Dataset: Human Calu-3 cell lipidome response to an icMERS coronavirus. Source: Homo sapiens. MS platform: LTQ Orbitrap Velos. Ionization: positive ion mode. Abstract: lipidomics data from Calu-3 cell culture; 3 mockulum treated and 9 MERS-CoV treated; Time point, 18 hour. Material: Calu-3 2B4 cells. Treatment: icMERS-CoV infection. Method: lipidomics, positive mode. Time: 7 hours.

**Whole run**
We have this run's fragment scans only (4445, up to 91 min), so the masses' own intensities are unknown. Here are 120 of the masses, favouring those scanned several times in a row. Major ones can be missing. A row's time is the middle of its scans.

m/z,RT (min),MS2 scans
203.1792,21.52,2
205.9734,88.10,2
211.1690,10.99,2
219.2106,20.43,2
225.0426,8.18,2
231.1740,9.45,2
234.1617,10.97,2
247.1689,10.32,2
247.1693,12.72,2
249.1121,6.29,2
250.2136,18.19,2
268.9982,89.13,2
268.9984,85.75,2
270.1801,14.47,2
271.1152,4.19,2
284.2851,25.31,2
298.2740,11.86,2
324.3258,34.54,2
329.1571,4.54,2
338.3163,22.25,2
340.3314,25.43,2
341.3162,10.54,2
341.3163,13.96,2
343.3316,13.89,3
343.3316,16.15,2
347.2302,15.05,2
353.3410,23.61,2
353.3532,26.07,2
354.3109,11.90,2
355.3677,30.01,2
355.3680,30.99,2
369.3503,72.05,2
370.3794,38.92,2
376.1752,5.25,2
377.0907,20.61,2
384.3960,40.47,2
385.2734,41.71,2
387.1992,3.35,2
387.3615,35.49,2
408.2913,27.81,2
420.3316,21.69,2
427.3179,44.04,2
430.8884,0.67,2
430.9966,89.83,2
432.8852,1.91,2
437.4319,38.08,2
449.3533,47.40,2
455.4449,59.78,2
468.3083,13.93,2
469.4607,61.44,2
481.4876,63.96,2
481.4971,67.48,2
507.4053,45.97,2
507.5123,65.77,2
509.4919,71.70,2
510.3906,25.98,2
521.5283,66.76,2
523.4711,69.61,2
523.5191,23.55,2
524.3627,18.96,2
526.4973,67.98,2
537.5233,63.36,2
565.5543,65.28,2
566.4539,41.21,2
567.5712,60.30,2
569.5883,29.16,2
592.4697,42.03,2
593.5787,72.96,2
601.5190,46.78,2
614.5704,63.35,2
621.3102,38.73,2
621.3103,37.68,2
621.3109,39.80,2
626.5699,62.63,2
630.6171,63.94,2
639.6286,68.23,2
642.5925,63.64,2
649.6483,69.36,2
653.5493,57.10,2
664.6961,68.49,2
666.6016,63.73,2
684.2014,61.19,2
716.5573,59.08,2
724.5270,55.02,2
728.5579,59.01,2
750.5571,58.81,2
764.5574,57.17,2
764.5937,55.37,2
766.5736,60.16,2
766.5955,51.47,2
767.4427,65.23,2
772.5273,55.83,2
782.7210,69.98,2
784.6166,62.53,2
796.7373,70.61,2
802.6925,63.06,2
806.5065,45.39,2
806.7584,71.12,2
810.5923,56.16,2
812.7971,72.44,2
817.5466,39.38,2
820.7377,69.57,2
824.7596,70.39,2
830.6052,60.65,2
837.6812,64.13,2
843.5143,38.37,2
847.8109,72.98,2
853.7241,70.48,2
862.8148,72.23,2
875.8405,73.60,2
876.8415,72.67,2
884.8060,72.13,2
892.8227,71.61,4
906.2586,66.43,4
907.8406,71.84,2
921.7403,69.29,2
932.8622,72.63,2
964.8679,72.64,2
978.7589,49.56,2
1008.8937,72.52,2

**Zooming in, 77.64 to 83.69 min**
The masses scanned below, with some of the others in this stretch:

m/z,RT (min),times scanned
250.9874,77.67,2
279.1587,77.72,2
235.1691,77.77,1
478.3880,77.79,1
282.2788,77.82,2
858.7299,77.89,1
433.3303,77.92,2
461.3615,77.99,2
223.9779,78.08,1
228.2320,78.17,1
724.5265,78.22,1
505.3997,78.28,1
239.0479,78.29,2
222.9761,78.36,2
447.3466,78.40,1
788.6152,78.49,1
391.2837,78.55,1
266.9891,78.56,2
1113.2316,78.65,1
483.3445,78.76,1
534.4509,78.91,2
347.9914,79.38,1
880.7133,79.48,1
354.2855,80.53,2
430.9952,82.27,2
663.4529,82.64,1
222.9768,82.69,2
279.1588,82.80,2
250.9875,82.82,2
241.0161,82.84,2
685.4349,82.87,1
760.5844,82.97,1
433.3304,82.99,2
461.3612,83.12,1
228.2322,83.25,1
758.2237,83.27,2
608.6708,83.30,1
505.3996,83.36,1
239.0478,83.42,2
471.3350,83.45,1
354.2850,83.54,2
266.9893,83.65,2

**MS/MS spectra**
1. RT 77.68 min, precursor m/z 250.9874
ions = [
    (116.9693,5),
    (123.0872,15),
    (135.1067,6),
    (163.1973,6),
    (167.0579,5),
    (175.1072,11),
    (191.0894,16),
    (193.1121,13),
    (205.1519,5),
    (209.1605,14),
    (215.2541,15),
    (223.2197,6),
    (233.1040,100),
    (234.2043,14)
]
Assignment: Reads as inorganic or metal-containing ion. This scan alone may not settle the call.

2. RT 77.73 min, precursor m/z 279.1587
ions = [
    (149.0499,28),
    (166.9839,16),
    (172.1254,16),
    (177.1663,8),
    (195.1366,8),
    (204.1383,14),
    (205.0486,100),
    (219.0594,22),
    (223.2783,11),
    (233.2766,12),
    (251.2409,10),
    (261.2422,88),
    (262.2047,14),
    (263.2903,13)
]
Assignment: Ion formula C16H23O4+; adduct and structure open. This scan alone may not settle the call. Much of the strong signal is not assigned to this ion.

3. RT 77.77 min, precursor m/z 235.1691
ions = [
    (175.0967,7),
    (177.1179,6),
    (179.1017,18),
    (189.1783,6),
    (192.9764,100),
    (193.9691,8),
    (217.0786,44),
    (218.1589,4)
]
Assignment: Tentative composition C15H23O2+. This scan alone may not settle the call. Much of the strong signal is not assigned to this ion.

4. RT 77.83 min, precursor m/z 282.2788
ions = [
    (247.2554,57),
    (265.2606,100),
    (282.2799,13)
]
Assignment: Tentative composition C18H36NO+. Much of the strong signal is not assigned to this ion.

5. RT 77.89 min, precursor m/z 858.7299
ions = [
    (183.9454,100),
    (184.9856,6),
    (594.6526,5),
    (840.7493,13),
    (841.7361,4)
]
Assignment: Tentative composition C50H101NO7P+. Another ion of the same compound would help confirm this. Much of the strong signal is not assigned to this ion.

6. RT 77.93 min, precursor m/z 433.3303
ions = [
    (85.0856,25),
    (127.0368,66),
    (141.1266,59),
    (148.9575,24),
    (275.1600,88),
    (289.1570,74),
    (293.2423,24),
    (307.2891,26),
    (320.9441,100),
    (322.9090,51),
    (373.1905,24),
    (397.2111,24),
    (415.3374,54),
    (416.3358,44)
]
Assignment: Tentative composition C27H45O4+. Much of the strong signal is not assigned to this ion.

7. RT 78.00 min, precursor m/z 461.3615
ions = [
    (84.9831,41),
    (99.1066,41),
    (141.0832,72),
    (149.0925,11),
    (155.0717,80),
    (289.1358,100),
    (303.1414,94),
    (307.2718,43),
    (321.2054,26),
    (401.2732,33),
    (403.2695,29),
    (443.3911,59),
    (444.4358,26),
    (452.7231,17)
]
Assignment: Tentative composition C29H49O4+. This scan alone may not settle the call. Much of the strong signal is not assigned to this ion.

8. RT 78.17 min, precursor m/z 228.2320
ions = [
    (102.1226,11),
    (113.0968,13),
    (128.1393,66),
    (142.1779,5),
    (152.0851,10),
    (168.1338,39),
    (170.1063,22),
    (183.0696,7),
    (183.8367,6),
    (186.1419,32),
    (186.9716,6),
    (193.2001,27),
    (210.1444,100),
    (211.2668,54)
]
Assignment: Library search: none. No formula scored well. Small ions: 113.0968 C7H13O+.

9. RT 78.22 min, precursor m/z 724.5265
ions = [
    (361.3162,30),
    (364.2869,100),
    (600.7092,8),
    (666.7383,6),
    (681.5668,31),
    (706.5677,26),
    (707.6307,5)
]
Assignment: Ion formula C41H75NO7P+; adduct and structure open. This scan alone may not settle the call.

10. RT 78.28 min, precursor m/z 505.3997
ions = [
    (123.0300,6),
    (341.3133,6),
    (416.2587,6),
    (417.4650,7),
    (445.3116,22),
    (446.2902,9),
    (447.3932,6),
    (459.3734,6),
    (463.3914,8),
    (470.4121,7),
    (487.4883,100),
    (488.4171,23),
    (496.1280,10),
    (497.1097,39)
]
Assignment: Tentative composition C30H53N2O4+. This scan alone may not settle the call. Much of the strong signal is not assigned to this ion.

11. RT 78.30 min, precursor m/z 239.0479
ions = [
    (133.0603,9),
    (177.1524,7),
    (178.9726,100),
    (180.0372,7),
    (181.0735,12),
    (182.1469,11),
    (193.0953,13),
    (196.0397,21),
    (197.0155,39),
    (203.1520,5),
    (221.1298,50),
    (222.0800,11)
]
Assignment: Reads as inorganic or metal-containing ion. This scan alone may not settle the call.

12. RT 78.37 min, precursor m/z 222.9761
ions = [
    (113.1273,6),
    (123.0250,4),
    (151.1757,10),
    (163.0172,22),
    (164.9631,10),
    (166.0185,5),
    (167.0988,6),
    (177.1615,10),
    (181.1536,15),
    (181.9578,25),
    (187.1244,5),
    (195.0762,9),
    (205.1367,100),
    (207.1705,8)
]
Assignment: Reads as inorganic or metal-containing ion. This scan alone may not settle the call.

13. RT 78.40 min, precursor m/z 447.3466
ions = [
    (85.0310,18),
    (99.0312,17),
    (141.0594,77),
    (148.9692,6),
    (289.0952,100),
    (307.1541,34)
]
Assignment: Tentative composition C28H47O4+. This scan alone may not settle the call. Much of the strong signal is not assigned to this ion.

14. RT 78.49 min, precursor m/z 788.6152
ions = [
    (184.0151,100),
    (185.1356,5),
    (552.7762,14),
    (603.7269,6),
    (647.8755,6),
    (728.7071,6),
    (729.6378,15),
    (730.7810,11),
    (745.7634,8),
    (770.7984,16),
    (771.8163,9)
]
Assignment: Probably PC 36:1, C44H86NO8P, as [M+H]+.
Fragment ions: 184.0151: C7H7NO3P+

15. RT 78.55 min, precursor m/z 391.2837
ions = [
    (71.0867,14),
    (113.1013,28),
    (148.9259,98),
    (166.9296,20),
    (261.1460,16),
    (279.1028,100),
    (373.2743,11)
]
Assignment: Tentative composition C24H39O4+. Much of the strong signal is not assigned to this ion.

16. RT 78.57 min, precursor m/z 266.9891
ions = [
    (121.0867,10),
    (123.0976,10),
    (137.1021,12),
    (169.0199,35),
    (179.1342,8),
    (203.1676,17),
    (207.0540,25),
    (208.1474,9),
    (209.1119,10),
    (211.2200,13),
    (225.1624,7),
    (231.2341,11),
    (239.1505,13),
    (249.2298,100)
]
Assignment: Reads as inorganic or metal-containing ion. This scan alone may not settle the call.

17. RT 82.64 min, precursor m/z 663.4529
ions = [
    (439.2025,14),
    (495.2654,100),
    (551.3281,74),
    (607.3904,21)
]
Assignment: [M+H]+ of C42H63O4P; best candidate, uncertain: Tris(2,4-di-tert-butylphenyl)phosphate, CC(C)(C)c1ccc(OP(=O)(Oc2ccc(C(C)(C)C)cc2C(C)(C)C)Oc2ccc(C(C)(C)C)cc2C(C)(C)C)c(C(C)(C)C)c1.
Fragment ions: 607.3904: C38H56O4P+ (C4H8 lost) | 551.3281: C34H48O4P+ (C8H16 lost) | 495.2654: C30H40O4P+ (C12H24 lost) | 439.2025: C26H32O4P+
Chance of each structure for C42H63O4P [M+H]+: Tris(2,4-di-tert-butylphenyl)phosphate, CC(C)(C)c1ccc(OP(=O)(Oc2ccc(C(C)(C)C)cc2C(C)(C)C)Oc2ccc(C(C)(C)C)cc2C(C)(C)C)c(C(C)(C)C)c1: 54% | tris(3,5-ditert-butylphenyl) phosphate, CC(C)(C)c1cc(OP(=O)(Oc2cc(C(C)(C)C)cc(C(C)(C)C)c2)Oc2cc(C(C)(C)C)cc(C(C)(C)C)c2)cc(C(C)(C)C)c1: 4% | other: 42%

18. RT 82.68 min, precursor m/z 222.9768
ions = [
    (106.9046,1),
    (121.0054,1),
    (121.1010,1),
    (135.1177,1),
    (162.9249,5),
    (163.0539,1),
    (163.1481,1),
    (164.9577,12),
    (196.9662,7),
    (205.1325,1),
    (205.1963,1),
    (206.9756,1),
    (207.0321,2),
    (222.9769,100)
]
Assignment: Reads as inorganic or metal-containing ion.

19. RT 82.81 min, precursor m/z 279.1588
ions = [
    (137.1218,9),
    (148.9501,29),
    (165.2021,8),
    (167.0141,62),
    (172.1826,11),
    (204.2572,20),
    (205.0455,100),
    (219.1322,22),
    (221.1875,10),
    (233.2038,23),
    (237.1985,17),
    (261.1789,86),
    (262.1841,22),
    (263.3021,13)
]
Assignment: Ion formula C16H23O4+; adduct and structure open. This scan alone may not settle the call. Much of the strong signal is not assigned to this ion.

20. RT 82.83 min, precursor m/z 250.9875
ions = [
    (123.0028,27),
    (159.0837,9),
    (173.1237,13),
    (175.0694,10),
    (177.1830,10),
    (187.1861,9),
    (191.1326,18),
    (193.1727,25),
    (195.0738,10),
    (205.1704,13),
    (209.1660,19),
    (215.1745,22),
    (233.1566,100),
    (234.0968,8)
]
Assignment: Reads as inorganic or metal-containing ion. This scan alone may not settle the call.

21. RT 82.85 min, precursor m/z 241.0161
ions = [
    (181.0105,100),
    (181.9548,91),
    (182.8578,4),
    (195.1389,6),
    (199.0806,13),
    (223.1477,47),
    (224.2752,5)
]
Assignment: Reads as inorganic or metal-containing ion. This scan alone may not settle the call.

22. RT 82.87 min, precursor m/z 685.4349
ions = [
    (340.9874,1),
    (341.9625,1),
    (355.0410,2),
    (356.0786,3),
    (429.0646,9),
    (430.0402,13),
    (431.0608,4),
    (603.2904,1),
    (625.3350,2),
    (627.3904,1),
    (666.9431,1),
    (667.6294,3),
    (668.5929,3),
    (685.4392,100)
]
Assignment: Ion formula C42H63NaO4P+; adduct and structure open. Another ion of the same compound would help confirm this.

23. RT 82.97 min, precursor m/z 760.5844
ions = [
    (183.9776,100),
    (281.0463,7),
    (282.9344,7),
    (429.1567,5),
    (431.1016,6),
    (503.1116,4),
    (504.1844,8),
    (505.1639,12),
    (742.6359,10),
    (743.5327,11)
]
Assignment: Tentatively the lipid PC 34:1 (C42H83NO8P, [M]+).

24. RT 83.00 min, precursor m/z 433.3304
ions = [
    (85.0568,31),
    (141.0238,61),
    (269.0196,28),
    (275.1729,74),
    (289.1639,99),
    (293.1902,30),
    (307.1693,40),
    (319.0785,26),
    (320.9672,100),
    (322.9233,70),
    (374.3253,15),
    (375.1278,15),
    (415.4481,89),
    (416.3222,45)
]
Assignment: Tentative composition C27H45O4+. This scan alone may not settle the call. Much of the strong signal is not assigned to this ion.

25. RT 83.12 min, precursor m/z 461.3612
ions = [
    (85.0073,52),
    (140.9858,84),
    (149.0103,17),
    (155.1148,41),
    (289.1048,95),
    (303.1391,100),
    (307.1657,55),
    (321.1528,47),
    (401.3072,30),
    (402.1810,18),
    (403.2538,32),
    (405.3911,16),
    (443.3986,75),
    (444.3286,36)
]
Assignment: Tentative composition C29H49O4+. This scan alone may not settle the call. Much of the strong signal is not assigned to this ion.

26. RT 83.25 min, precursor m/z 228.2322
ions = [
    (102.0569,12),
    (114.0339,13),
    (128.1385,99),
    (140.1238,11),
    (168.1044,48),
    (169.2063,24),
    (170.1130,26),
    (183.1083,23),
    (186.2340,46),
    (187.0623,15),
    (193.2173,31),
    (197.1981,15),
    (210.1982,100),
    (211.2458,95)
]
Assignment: Tentative composition C14H30NO+.

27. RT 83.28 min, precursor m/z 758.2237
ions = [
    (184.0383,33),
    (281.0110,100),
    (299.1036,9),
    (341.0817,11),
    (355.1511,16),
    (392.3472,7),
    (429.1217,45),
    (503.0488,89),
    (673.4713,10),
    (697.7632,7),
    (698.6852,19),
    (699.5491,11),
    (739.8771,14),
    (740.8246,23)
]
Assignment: Reads as siloxane background ion. This scan alone may not settle the call.

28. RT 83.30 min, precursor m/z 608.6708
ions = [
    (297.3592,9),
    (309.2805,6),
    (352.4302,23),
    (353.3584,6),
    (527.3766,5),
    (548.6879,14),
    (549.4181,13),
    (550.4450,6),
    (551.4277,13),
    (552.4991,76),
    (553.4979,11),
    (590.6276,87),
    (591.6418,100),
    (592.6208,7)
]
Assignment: Tentative composition C41H86NO+.

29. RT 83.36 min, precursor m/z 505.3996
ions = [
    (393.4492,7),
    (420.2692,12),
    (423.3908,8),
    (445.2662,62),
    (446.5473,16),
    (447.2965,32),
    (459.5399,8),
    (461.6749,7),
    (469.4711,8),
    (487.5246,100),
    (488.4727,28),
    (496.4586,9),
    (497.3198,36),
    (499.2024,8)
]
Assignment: Tentative composition C30H53N2O4+. This scan alone may not settle the call. Much of the strong signal is not assigned to this ion.

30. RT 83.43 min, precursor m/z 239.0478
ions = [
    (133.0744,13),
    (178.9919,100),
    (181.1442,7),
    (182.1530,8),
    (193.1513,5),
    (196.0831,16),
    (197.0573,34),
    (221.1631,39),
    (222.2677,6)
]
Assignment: Reads as inorganic or metal-containing ion. This scan alone may not settle the call.

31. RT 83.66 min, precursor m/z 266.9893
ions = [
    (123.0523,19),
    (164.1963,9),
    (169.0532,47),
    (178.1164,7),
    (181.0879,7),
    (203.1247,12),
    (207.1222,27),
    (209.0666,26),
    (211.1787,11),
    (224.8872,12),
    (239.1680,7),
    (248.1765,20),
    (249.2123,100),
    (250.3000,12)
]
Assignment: Reads as inorganic or metal-containing ion. This scan alone may not settle the call.

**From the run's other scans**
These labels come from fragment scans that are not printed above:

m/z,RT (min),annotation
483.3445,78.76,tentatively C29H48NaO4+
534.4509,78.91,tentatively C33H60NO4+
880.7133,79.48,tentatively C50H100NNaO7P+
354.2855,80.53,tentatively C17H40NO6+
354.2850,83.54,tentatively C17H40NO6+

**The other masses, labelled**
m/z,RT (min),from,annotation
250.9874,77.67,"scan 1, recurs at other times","probably an inorganic or metal-containing ion (perhaps background, or a peak's tail)"
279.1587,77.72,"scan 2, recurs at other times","probably C16H23O4+ (the spectrum may be mixed) (perhaps background, or a peak's tail)"
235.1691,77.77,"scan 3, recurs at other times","tentatively C15H23O2+ (the spectrum may be mixed) (perhaps background, or a peak's tail)"
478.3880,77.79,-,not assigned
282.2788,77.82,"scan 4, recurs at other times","tentatively C18H36NO+ (the spectrum may be mixed) (perhaps background, or a peak's tail)"
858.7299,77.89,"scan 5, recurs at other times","tentatively C50H101NO7P+ (the spectrum may be mixed) (perhaps background, or a peak's tail)"
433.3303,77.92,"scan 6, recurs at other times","tentatively C27H45O4+ (the spectrum may be mixed) (perhaps background, or a peak's tail)"
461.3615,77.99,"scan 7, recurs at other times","tentatively C29H49O4+ (the spectrum may be mixed) (perhaps background, or a peak's tail)"
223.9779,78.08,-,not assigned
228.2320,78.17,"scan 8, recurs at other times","not assigned (perhaps background, or a peak's tail)"
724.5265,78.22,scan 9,probably C41H75NO7P+
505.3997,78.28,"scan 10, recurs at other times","tentatively C30H53N2O4+ (the spectrum may be mixed) (perhaps background, or a peak's tail)"
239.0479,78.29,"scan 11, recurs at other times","probably an inorganic or metal-containing ion (perhaps background, or a peak's tail)"
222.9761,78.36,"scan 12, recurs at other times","probably an inorganic or metal-containing ion (perhaps background, or a peak's tail)"
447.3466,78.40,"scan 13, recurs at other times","tentatively C28H47O4+ (the spectrum may be mixed) (perhaps background, or a peak's tail)"
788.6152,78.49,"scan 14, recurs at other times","likely PC 36:1, C44H86NO8P [M+H]+ (perhaps background, or a peak's tail)"
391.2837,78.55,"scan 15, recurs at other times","tentatively C24H39O4+ (the spectrum may be mixed) (perhaps background, or a peak's tail)"
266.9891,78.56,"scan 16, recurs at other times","probably an inorganic or metal-containing ion (perhaps background, or a peak's tail)"
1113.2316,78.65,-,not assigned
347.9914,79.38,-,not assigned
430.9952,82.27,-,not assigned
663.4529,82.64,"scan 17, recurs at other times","tentatively Tris(2,4-di-tert-butylphenyl)phosphate, C42H63O4P [M+H]+, usually a lab contaminant (perhaps background, or a peak's tail)"
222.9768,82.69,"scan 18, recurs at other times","probably an inorganic or metal-containing ion (perhaps background, or a peak's tail)"
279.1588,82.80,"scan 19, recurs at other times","probably C16H23O4+ (the spectrum may be mixed) (perhaps background, or a peak's tail)"
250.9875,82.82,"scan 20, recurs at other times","probably an inorganic or metal-containing ion (perhaps background, or a peak's tail)"
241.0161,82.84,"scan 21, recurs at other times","probably an inorganic or metal-containing ion (perhaps background, or a peak's tail)"
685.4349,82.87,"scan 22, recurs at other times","probably C42H63NaO4P+ (perhaps background, or a peak's tail)"
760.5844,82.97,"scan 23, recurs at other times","tentatively PC 34:1, C42H83NO8P [M]+ (perhaps background, or a peak's tail)"
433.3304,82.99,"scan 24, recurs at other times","tentatively C27H45O4+ (the spectrum may be mixed) (perhaps background, or a peak's tail)"
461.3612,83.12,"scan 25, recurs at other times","tentatively C29H49O4+ (the spectrum may be mixed) (perhaps background, or a peak's tail)"
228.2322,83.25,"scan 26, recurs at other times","tentatively C14H30NO+ (perhaps background, or a peak's tail)"
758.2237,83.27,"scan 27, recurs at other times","probably a siloxane background ion (perhaps background, or a peak's tail)"
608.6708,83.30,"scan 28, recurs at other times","tentatively C41H86NO+ (perhaps background, or a peak's tail)"
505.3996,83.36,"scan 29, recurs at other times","tentatively C30H53N2O4+ (the spectrum may be mixed) (perhaps background, or a peak's tail)"
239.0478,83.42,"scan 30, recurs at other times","probably an inorganic or metal-containing ion (perhaps background, or a peak's tail)"
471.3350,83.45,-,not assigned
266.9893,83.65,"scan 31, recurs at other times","probably an inorganic or metal-containing ion (perhaps background, or a peak's tail)"